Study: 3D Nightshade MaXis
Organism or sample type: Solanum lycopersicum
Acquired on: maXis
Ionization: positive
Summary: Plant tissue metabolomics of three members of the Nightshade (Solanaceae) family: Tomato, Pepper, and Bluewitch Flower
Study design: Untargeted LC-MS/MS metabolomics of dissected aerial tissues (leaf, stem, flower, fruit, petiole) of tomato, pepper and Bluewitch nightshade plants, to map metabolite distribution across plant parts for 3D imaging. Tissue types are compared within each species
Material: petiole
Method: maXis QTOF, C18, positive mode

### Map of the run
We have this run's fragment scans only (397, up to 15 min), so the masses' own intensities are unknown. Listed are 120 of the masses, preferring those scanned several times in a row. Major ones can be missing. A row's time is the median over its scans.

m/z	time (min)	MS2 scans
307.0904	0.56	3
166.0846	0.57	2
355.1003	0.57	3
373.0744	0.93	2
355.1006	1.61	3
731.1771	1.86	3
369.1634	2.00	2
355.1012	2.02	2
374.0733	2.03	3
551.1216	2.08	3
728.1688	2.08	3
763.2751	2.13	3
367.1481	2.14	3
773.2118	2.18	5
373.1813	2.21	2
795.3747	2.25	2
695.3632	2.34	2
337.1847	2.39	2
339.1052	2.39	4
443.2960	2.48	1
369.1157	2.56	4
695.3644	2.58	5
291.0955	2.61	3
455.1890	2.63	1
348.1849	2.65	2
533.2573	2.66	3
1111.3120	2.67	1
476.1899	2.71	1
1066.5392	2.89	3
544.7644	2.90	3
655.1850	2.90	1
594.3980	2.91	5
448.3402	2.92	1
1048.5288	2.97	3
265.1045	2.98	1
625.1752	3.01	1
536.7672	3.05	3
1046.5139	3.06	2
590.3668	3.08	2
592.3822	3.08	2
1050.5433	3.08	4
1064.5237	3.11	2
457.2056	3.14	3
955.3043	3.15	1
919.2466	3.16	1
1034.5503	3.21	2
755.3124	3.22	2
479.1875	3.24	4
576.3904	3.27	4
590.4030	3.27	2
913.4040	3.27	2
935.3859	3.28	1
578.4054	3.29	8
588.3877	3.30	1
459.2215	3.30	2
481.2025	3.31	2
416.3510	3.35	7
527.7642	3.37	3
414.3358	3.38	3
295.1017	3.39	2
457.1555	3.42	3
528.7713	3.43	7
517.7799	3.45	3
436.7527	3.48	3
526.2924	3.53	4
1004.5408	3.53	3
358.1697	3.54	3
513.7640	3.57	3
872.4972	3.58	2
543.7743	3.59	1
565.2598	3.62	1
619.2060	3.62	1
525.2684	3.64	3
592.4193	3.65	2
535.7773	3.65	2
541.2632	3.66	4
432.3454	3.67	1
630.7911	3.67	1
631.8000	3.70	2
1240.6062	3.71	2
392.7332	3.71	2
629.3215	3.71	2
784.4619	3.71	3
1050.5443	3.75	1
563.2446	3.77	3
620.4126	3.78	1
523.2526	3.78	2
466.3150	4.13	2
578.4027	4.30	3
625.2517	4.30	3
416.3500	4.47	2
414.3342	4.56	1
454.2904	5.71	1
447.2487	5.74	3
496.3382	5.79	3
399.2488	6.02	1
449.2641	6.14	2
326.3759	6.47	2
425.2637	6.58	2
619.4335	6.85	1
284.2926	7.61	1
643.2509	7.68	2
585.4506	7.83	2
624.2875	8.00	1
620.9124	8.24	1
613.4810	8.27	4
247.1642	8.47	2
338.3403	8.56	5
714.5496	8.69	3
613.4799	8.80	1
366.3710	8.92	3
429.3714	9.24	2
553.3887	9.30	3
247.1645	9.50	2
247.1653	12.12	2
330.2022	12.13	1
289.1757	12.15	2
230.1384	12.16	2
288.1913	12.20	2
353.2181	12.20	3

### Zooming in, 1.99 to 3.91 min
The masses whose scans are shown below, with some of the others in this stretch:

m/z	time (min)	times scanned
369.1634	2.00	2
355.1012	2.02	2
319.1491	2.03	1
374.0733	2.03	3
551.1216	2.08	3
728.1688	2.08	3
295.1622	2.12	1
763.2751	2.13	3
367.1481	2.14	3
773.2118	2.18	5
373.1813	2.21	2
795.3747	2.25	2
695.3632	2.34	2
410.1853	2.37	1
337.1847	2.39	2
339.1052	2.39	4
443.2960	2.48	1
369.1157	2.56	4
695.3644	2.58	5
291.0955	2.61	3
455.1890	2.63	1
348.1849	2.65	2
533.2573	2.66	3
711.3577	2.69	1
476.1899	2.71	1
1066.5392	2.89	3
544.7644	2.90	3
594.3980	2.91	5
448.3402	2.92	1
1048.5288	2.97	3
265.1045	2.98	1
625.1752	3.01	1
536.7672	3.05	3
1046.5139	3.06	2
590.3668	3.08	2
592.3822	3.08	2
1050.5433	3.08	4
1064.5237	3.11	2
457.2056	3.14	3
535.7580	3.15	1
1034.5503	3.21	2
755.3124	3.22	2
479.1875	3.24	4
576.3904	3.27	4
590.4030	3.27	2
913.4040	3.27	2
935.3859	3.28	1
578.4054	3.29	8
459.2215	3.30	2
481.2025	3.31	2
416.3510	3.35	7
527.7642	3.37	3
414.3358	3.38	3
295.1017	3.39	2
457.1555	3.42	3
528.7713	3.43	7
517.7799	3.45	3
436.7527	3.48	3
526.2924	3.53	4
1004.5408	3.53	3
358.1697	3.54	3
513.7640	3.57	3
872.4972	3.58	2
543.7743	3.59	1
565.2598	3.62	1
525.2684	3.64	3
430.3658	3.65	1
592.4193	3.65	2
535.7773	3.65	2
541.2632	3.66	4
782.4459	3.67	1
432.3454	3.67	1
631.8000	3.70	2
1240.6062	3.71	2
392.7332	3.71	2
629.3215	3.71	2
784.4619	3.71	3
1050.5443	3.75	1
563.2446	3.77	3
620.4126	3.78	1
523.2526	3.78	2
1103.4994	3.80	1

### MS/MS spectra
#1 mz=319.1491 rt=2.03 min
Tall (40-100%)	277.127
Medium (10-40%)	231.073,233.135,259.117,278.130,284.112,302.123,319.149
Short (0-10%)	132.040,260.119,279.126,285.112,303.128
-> Best ion formula, uncertain: C14H19N6O3+.
Peaks: 319.149 C14H19N6O3+ precursor | 302.123 C14H16N5O3+ (loss of NH3) | 284.112 C14H14N5O2+ (loss of H2O + NH3) | 277.127 C13H17N4O3+ (loss of CH2N2) | 259.117 C13H15N4O2+ (loss of CH4N2O) | 231.073 C12H11N2O3+ (loss of C2H8N4) | 132.040 C3H6N3O3+

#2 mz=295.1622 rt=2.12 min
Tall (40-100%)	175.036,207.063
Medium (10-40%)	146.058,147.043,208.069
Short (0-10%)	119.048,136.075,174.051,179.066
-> Likely Sinapoylputrescine, COc1cc(C=CC(=O)NCCCCN)cc(OC)c1O (C15H22N2O4, [M+H]+).
Peaks: 207.063 C11H11O4+ from *C(=O)C=Cc1cc(OC)c(O)c(OC)c1 | 147.043 C9H7O2+ coumaroyl acylium | 146.058 C9H8NO+ | 136.075 C8H10NO+ | 119.048 C8H7O+
Ranked candidates for C15H22N2O4 [M+H]+: 0.76 Sinapoylputrescine, COc1cc(C=CC(=O)NCCCCN)cc(OC)c1O | 0.24 other

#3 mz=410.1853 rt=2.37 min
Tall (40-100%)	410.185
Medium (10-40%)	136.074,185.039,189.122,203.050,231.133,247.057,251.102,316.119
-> Best ion formula, uncertain: C19H30NaO8+. The selected precursor is its M+1 isotope peak.

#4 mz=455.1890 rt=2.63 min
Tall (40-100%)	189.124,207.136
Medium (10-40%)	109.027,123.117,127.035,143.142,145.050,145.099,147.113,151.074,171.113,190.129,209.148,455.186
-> Composition C22H31O10+; not identified further. Some main peaks are unassigned, so the spectrum may be mixed.

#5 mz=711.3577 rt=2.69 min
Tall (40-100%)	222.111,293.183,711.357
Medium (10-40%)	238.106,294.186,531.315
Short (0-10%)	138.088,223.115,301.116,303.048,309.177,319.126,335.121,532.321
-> Best ion formula, uncertain: C37H51N4O10+.
Peaks: 711.357 C37H51N4O10+ precursor | 335.121 C16H19N2O6+ | 319.126 C16H19N2O5+ | 309.177 C16H25N2O4+ | 301.116 C16H17N2O4+ | 293.183 C16H25N2O3+ | 238.106 C12H16NO4+ | 222.111 C12H16NO3+

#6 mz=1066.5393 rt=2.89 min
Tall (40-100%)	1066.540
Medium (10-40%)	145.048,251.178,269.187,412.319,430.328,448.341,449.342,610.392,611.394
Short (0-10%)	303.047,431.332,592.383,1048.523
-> C50H84NO23+; most likely C50H83NO23 as [M+H]+. No structure assigned.
Peaks: 1066.540 C50H84NO23+ precursor | 1048.523 C50H82NO22+ (loss of H2O) | 610.392 C33H56NO9+ | 592.383 C33H54NO8+ | 430.328 C27H44NO3+ | 412.319 C27H42NO2+ | 303.047 C15H11O7+ | 269.187 C19H25O+ | 251.178 C19H23+ | 145.048 C6H9O4+
Ranked candidates for C50H83NO23 [M+H]+: 0.10 CC1CCC2(NC1)OC1CC3C4CC(O)C5(O)CC(OC6OC(CO)C(OC7OC(CO)C(O)C(OC8OCC(O)C(O)C8O)C7OC7OC(CO)C(O)C(O)C7O)C(O)C6O)CCC5(C)C4CCC3(C)C1C2C (in silico) | 0.05 CC1CCC2(NC1)OC1CC3C4CC(O)C5CC(OC6OC(CO)C(OC7OC(CO)C(O)C(OC8OCC(O)C(O)C8O)C7OC7OC(CO)C(O)C(O)C7O)C(O)C6O)C(O)CC5(C)C4CCC3(C)C1C2C (in silico) | 0.03 CC1CNC2C(C)C3C(CC4C5CCC6CC(OC7OC(CO)C(OC8OC(CO)C(O)C(OC9OCC(O)C(O)C9O)C8OC8OC(CO)C(O)C(O)C8O)C(O)C7O)CCC6(C)C5CCC43C)OC2(O)C1O | 0.82 other

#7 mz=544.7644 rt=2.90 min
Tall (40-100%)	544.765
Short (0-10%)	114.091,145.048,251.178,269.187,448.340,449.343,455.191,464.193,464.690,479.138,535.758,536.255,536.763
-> By mass alone: 114.091 C6H12NO+.

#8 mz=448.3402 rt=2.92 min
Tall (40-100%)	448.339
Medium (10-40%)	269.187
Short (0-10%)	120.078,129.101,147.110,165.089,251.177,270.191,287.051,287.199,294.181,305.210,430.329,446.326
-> Composition C27H46NO4+; not identified further.
Peaks: 448.339 C27H46NO4+ precursor | 430.329 C27H44NO3+ (loss of H2O) | 305.210 C19H29O3+ | 294.181 C17H26O4+• | 287.199 C19H27O2+ | 165.089 C10H13O2+

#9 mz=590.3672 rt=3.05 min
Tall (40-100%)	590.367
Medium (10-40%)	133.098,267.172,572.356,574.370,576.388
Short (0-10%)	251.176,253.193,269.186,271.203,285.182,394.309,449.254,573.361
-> Mass differences fit H2O to 572.356.

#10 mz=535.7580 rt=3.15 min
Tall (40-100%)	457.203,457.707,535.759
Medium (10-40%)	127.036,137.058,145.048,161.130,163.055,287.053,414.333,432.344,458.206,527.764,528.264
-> Mass differences fit C6H6 to 457.707.

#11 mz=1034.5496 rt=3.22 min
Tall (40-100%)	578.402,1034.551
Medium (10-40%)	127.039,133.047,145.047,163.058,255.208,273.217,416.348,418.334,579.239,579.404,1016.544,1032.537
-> Tomatine, CC1CCC2(NC1)OC1CC3C4CCC5CC(OC6OC(CO)C(OC7OC(CO)C(O)C(OC8OCC(O)C(O)C8O)C7OC7OC(CO)C(O)C(O)C7O)C(O)C6O)CCC5(C)C4CCC3(C)C1C2C or a close isomer (C50H83NO21, [M+H]+).
Peaks: 1034.551 C50H84NO21+ precursor | 579.239 C29H39O12+ | 578.402 C33H56NO7+ | 416.348 C27H46NO2+ | 255.208 C19H27+ | 163.058 C6H11O5+
Ranked candidates for C50H83NO21 [M+H]+: 0.44 Tomatine, CC1CCC2(NC1)OC1CC3C4CCC5CC(OC6OC(CO)C(OC7OC(CO)C(O)C(OC8OCC(O)C(O)C8O)C7OC7OC(CO)C(O)C(O)C7O)C(O)C6O)CCC5(C)C4CCC3(C)C1C2C | 0.07 CC1CCC2(NC1)OC1CC3C4CCC5CC(OC6OC(CO)C(OC7OC(CO)C(OC8OCC(O)C(O)C8O)C(O)C7OC7OC(CO)C(O)C(O)C7O)C(O)C6O)CCC5(C)C4CCC3(C)C1C2C | 0.49 other

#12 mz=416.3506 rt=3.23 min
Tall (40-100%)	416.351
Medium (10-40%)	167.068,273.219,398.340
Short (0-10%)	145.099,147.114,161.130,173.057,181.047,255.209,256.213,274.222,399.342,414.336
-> Composition C27H46NO2+; not identified further. Possibly formed in the source.
Peaks: 416.351 C27H46NO2+ precursor | 398.340 C27H44NO+ (loss of H2O) | 273.219 C19H29O+ | 255.209 C19H27+ | 173.057 C11H9O2+ | 161.130 C12H17+ | 145.099 C11H13+

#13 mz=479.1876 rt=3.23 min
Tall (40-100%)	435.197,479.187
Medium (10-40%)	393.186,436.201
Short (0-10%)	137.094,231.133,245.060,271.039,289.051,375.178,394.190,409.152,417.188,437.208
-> C22H32NaO10+; most likely C22H32O10 as [M+Na]+. No structure assigned.
Peaks: 479.187 C22H32NaO10+ precursor | 435.197 C21H32NaO8+ (loss of CO2) | 375.178 C21H27O6+ | 271.039 C9H12NaO8+ | 245.060 C8H14NaO7+ | 231.133 C13H20NaO2+ | 137.094 C9H13O+
Ranked candidates for C22H32O10 [M+Na]+: 0.19 CC1=CC(=O)CC(C)(C)C1C=CC(C)OC1OC(COC(=O)CC(=O)O)C(O)C(O)C1O (in silico) | 0.81 other

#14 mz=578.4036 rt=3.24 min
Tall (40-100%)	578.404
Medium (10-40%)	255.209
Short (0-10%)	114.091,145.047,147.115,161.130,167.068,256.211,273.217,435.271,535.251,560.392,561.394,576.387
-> Composition C33H56NO7+; not identified further. Class: Steroids and steroid derivatives.
Peaks: 578.404 C33H56NO7+ precursor | 560.392 C33H54NO6+ (loss of H2O) | 435.271 C25H39O6+ | 273.217 C19H29O+ | 255.209 C19H27+ | 167.068 C9H11O3+ | 161.130 C12H17+ | 147.115 C11H15+ | 145.047 C6H9O4+ | 114.091 C6H12NO+

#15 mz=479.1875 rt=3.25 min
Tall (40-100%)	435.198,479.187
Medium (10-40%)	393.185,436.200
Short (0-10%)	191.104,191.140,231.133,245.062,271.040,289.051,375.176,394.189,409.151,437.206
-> C22H32NaO10+; most likely C22H32O10 as [M+Na]+. No structure assigned.
Peaks: 479.187 C22H32NaO10+ precursor | 435.198 C21H32NaO8+ (loss of CO2) | 393.185 C19H30NaO7+ (loss of C3H2O3) | 271.040 C9H12NaO8+ | 231.133 C13H20NaO2+ | 191.140 C13H19O+
Ranked candidates for C22H32O10 [M+Na]+: 0.19 CC1=CC(=O)CC(C)(C)C1C=CC(C)OC1OC(COC(=O)CC(=O)O)C(O)C(O)C1O (in silico) | 0.81 other

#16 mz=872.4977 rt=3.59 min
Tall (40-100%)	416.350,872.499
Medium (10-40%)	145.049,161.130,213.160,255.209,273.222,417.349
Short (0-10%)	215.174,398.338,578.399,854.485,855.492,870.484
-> Mass differences fit H2O to 854.485. By mass alone: 161.130 C12H17+.

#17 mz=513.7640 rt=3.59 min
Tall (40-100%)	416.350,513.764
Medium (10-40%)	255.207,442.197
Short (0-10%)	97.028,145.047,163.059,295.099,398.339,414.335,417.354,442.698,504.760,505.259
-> By mass alone: 97.028 C5H5O2+.

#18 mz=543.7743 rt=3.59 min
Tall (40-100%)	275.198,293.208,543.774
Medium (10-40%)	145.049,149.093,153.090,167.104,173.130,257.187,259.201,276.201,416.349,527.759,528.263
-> No confident match or formula.

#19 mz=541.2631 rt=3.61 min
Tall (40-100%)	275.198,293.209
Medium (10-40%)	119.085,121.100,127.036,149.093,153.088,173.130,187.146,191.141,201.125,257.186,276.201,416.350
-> C27H41O11+; most likely C27H40O11 as [M+H]+. No structure assigned.
Peaks: 293.209 C18H29O3+ | 275.198 C18H27O2+ | 257.186 C18H25O+ | 201.125 C14H17O+ | 191.141 C13H19O+ | 187.146 C14H19+ | 173.130 C13H17+ | 121.100 C9H13+ | 119.085 C9H11+

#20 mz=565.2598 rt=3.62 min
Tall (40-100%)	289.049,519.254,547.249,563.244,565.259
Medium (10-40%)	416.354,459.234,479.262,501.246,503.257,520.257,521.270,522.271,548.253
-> Best ion formula, uncertain: C27H42NaO11+.
Peaks: 565.259 C27H42NaO11+ precursor | 547.249 C27H40NaO10+ (loss of H2O) | 521.270 C26H42NaO9+ (loss of CO2) | 519.254 C26H40NaO9+ (loss of CH2O2) | 503.257 C26H40NaO8+ (loss of CH2O3) | 479.262 C26H39O8+ (loss of CH3NaO3) | 289.049 C9H14NaO9+

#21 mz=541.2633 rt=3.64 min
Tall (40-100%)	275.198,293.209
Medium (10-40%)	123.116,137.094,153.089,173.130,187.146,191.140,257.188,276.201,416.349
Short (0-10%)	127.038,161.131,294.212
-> C27H41O11+; most likely C27H40O11 as [M+H]+. No structure assigned.
Peaks: 293.209 C18H29O3+ | 275.198 C18H27O2+ | 257.188 C18H25O+ | 191.140 C13H19O+ | 187.146 C14H19+ | 173.130 C13H17+ | 161.131 C12H17+ | 153.089 C9H13O2+ | 137.094 C9H13O+ | 127.038 C6H7O3+ | 123.116 C9H15+

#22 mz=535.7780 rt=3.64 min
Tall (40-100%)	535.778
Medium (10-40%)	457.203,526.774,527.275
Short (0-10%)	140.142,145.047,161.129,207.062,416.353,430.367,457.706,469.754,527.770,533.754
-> By mass alone: 140.142 C9H18N+.

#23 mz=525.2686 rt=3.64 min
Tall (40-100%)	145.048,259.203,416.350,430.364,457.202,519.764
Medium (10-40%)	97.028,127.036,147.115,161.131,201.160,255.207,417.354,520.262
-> Mass differences fit C5H8 to 457.202. By mass alone: 161.131 C12H17+.

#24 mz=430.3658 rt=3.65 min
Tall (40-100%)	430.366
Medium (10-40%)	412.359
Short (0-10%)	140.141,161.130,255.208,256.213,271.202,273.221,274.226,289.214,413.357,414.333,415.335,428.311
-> Composition C28H48NO2+; not identified further. This scan alone may not settle the call.

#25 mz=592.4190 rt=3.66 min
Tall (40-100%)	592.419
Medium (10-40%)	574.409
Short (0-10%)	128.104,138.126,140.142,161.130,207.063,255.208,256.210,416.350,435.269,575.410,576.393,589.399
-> C34H58NO7+; most likely C34H57NO7 as [M+H]+. No structure assigned. Class: Steroids and steroid derivatives.
Peaks: 592.419 C34H58NO7+ precursor | 576.393 C34H56O7+• | 435.269 C25H39O6+ | 416.350 C27H46NO2+ | 255.208 C19H27+ | 207.063 C11H11O4+ | 161.130 C12H17+ | 140.142 C9H18N+ | 138.126 C9H16N+
Ranked candidates for C34H57NO7 [M+H]+: 0.18 CC1CCC2(OC3CC4C5CCC6CC(OC7OC(CO)C(O)C(O)C7O)CCC6(C)C5CCC4(C)C3C2C)N(C)C1 (in silico) | 0.82 other

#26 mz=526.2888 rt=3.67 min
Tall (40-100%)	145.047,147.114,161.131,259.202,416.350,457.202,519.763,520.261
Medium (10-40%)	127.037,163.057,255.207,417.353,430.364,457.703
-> By mass alone: 161.131 C12H17+.

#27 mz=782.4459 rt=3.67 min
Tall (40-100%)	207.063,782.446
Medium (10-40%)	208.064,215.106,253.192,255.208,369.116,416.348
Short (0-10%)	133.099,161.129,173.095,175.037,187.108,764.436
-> Unassigned.

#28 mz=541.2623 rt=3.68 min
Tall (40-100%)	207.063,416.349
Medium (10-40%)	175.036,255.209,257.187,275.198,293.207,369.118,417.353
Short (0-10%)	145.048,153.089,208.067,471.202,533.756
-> C27H41O11+; most likely C27H40O11 as [M+H]+. No structure assigned. This scan alone may not settle the call.
Peaks: 293.207 C18H29O3+ | 275.198 C18H27O2+ | 257.187 C18H25O+ | 255.209 C19H27+ | 207.063 C11H11O4+ | 175.036 C10H7O3+ | 153.089 C9H13O2+ | 145.048 C6H9O4+

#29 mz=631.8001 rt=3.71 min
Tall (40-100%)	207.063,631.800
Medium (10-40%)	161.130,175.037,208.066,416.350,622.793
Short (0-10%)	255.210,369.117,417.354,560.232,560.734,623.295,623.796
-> By mass alone: 161.130 C12H17+.

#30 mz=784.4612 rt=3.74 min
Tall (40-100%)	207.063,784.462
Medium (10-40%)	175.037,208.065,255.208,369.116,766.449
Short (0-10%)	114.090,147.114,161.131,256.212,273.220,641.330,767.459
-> C44H66NO11+; most likely C44H65NO11 as [M+H]+. No structure assigned. Class: Steroids and steroid derivatives.
Peaks: 784.462 C44H66NO11+ precursor | 766.449 C44H64NO10+ (loss of H2O) | 641.330 C36H49O10+ | 369.116 C17H21O9+ | 273.220 C19H29O+ | 255.208 C19H27+ | 207.063 C11H11O4+ | 175.037 C10H7O3+ | 161.131 C12H17+ | 147.114 C11H15+ | 114.090 C6H12NO+
Ranked candidates for C44H65NO11 [M+H]+: 0.14 COc1cc(C=CC(=O)OCC2OC(OC3CCC4(C)C(CCC5C4CCC4(C)C5CC5OC6(CCC(C)CN6)C(C)C54)C3)C(O)C(O)C2O)cc(OC)c1O (in silico) | 0.05 COc1cc(C=CC(=O)OC2C(OC3CCC4(C)C(CCC5C4CCC4(C)C5CC5OC6(CCC(C)CN6)C(C)C54)C3)OC(CO)C(O)C2O)cc(OC)c1O (in silico) | 0.81 other

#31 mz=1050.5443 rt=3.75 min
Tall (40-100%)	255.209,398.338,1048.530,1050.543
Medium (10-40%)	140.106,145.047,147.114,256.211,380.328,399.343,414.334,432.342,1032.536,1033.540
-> Composition C50H84NO22+; not identified further. Class: Steroids and steroid derivatives.
Peaks: 1050.543 C50H84NO22+ precursor | 1033.540 C50H83NO21+• | 432.342 C27H46NO3+ | 414.334 C27H44NO2+ | 398.338 C27H44NO+ | 380.328 C27H42N+ | 255.209 C19H27+ | 147.114 C11H15+ | 140.106 C8H14NO+

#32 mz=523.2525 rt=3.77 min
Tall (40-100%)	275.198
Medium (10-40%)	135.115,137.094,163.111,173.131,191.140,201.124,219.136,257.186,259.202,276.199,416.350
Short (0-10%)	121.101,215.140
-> Best ion formula, uncertain: C27H39O10+.
Peaks: 275.198 C18H27O2+ | 259.202 C18H27O+ | 257.186 C18H25O+ | 219.136 C14H19O2+ | 215.140 C15H19O+ | 201.124 C14H17O+ | 191.140 C13H19O+ | 173.131 C13H17+ | 163.111 C11H15O+ | 137.094 C9H13O+ | 135.115 C10H15+
Ranked candidates for C27H38O10 [M+H]+: 0.12 CC(C=CC1=C(C)C(=O)CCC1(C)C)=CC=CC(C)OC1OC(COC(=O)CC(=O)O)C(O)C(O)C1O (in silico) | 0.88 other

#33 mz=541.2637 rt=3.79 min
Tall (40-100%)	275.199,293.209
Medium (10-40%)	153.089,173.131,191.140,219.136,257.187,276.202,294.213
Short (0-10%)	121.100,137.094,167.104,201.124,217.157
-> C27H41O11+; most likely C27H40O11 as [M+H]+. No structure assigned.
Peaks: 293.209 C18H29O3+ | 275.199 C18H27O2+ | 257.187 C18H25O+ | 219.136 C14H19O2+ | 217.157 C15H21O+ | 201.124 C14H17O+ | 173.131 C13H17+ | 153.089 C9H13O2+ | 137.094 C9H13O+ | 121.100 C9H13+

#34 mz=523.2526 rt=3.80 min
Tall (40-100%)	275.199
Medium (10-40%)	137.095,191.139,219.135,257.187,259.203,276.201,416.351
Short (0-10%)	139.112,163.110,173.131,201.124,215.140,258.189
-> Best ion formula, uncertain: C27H39O10+.
Peaks: 275.199 C18H27O2+ | 259.203 C18H27O+ | 257.187 C18H25O+ | 219.135 C14H19O2+ | 215.140 C15H19O+ | 201.124 C14H17O+ | 173.131 C13H17+ | 163.110 C11H15O+ | 139.112 C9H15O+ | 137.095 C9H13O+
Ranked candidates for C27H38O10 [M+H]+: 0.12 CC(C=CC1=C(C)C(=O)CCC1(C)C)=CC=CC(C)OC1OC(COC(=O)CC(=O)O)C(O)C(O)C1O (in silico) | 0.88 other

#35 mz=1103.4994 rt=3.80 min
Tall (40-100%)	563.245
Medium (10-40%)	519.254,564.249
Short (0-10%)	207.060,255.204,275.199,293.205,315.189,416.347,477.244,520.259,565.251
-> Best ion formula, uncertain: C54H80NaO22+. Some main peaks are unassigned, so the spectrum may be mixed.

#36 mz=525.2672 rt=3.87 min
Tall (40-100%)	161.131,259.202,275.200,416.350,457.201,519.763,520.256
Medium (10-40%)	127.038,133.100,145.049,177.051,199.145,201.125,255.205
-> Mass differences fit C5H8 to 457.201. By mass alone: 161.131 C12H17+, 133.100 C10H13+.

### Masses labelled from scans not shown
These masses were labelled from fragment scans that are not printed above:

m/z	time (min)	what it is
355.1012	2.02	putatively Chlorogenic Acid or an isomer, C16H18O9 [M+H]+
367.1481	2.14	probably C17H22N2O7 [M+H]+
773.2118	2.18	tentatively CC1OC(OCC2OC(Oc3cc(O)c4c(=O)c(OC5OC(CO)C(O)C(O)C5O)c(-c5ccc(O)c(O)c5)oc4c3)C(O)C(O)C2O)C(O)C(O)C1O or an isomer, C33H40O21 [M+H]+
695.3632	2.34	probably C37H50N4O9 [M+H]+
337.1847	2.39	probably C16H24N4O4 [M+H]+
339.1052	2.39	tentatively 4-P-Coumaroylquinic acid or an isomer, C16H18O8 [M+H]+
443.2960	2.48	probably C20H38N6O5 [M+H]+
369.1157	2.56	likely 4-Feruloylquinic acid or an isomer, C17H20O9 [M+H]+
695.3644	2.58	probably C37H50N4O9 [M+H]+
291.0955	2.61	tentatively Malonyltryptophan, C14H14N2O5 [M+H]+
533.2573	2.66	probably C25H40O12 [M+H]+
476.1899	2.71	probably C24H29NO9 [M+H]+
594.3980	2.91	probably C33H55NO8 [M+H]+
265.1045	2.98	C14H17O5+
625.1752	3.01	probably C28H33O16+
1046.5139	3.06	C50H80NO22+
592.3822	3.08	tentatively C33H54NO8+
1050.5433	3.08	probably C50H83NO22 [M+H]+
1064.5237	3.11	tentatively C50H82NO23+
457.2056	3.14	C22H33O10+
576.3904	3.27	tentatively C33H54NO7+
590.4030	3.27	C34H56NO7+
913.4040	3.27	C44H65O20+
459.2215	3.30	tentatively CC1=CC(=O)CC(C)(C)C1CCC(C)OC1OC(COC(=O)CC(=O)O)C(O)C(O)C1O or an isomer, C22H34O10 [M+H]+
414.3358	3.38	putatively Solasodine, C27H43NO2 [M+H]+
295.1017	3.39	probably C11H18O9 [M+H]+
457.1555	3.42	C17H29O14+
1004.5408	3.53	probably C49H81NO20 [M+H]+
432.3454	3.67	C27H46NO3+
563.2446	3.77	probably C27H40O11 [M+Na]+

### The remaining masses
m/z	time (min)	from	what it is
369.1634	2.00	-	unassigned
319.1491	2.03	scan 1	tentatively C14H19N6O3+
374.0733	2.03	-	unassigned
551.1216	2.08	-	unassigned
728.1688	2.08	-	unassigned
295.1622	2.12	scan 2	likely Sinapoylputrescine, C15H22N2O4 [M+H]+
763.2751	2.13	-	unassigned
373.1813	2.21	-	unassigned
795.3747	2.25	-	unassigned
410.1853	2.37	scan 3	perhaps an isotope peak of C19H30NaO8+
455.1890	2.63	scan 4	probably C22H31O10+ (the spectrum may be mixed)
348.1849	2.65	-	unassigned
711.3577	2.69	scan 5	tentatively C37H51N4O10+
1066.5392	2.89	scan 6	probably C50H83NO23 [M+H]+
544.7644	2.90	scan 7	unassigned
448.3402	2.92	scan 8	C27H46NO4+
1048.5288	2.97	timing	probably [M+H-H2O]+ of the molecule that gives 1066.5392 (C50H83NO23)
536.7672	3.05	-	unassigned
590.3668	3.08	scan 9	unassigned
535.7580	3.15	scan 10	unassigned
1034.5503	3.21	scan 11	Tomatine or an isomer, C50H83NO21 [M+H]+
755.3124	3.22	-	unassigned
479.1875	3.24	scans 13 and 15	probably C22H32O10 [M+Na]+
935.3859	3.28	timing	probably [2M+Na]+ of the molecule that gives 479.1875 (C22H32O10)
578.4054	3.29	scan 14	C33H56NO7+
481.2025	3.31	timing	probably [M+Na]+ of the molecule that gives 459.2215 (C22H34O10)
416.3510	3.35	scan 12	C27H46NO2+
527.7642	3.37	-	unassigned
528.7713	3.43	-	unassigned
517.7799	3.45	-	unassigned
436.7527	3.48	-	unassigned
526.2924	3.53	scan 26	unassigned
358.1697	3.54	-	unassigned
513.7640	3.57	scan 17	unassigned
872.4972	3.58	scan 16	unassigned
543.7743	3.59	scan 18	unassigned
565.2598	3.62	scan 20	tentatively C27H42NaO11+
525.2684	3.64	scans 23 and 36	unassigned
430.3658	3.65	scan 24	probably C28H48NO2+
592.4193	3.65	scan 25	probably C34H57NO7 [M+H]+
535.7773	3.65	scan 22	unassigned
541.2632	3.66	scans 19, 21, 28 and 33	probably C27H40O11 [M+H]+
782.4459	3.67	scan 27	unassigned
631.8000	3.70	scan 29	unassigned
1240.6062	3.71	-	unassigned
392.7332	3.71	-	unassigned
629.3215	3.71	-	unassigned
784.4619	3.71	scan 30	probably C44H65NO11 [M+H]+
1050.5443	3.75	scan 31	C50H84NO22+
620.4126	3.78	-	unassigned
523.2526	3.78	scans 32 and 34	tentatively C27H39O10+
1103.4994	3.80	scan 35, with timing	probably [2M+Na]+ of the molecule that gives 563.2446 (C27H40O11)

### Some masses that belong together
- At 2.89 min, 2 masses probably come from one molecule, C50H83NO23: 1066.5392 [M+H]+ and 1048.5288 [M+H-H2O]+.
- At 3.24 min, 2 masses probably come from one molecule, C22H32O10: 479.1875 [M+Na]+ and 935.3859 [2M+Na]+.
- At 3.30 min, 2 masses probably come from one molecule, tentatively CC1=CC(=O)CC(C)(C)C1CCC(C)OC1OC(COC(=O)CC(=O)O)C(O)C(O)C1O or an isomer (C22H34O10): 459.2215 [M+H]+ and 481.2025 [M+Na]+.
- At 3.77 min, 2 masses probably come from one molecule, C27H40O11: 563.2446 [M+Na]+ and 1103.4994 [2M+Na]+.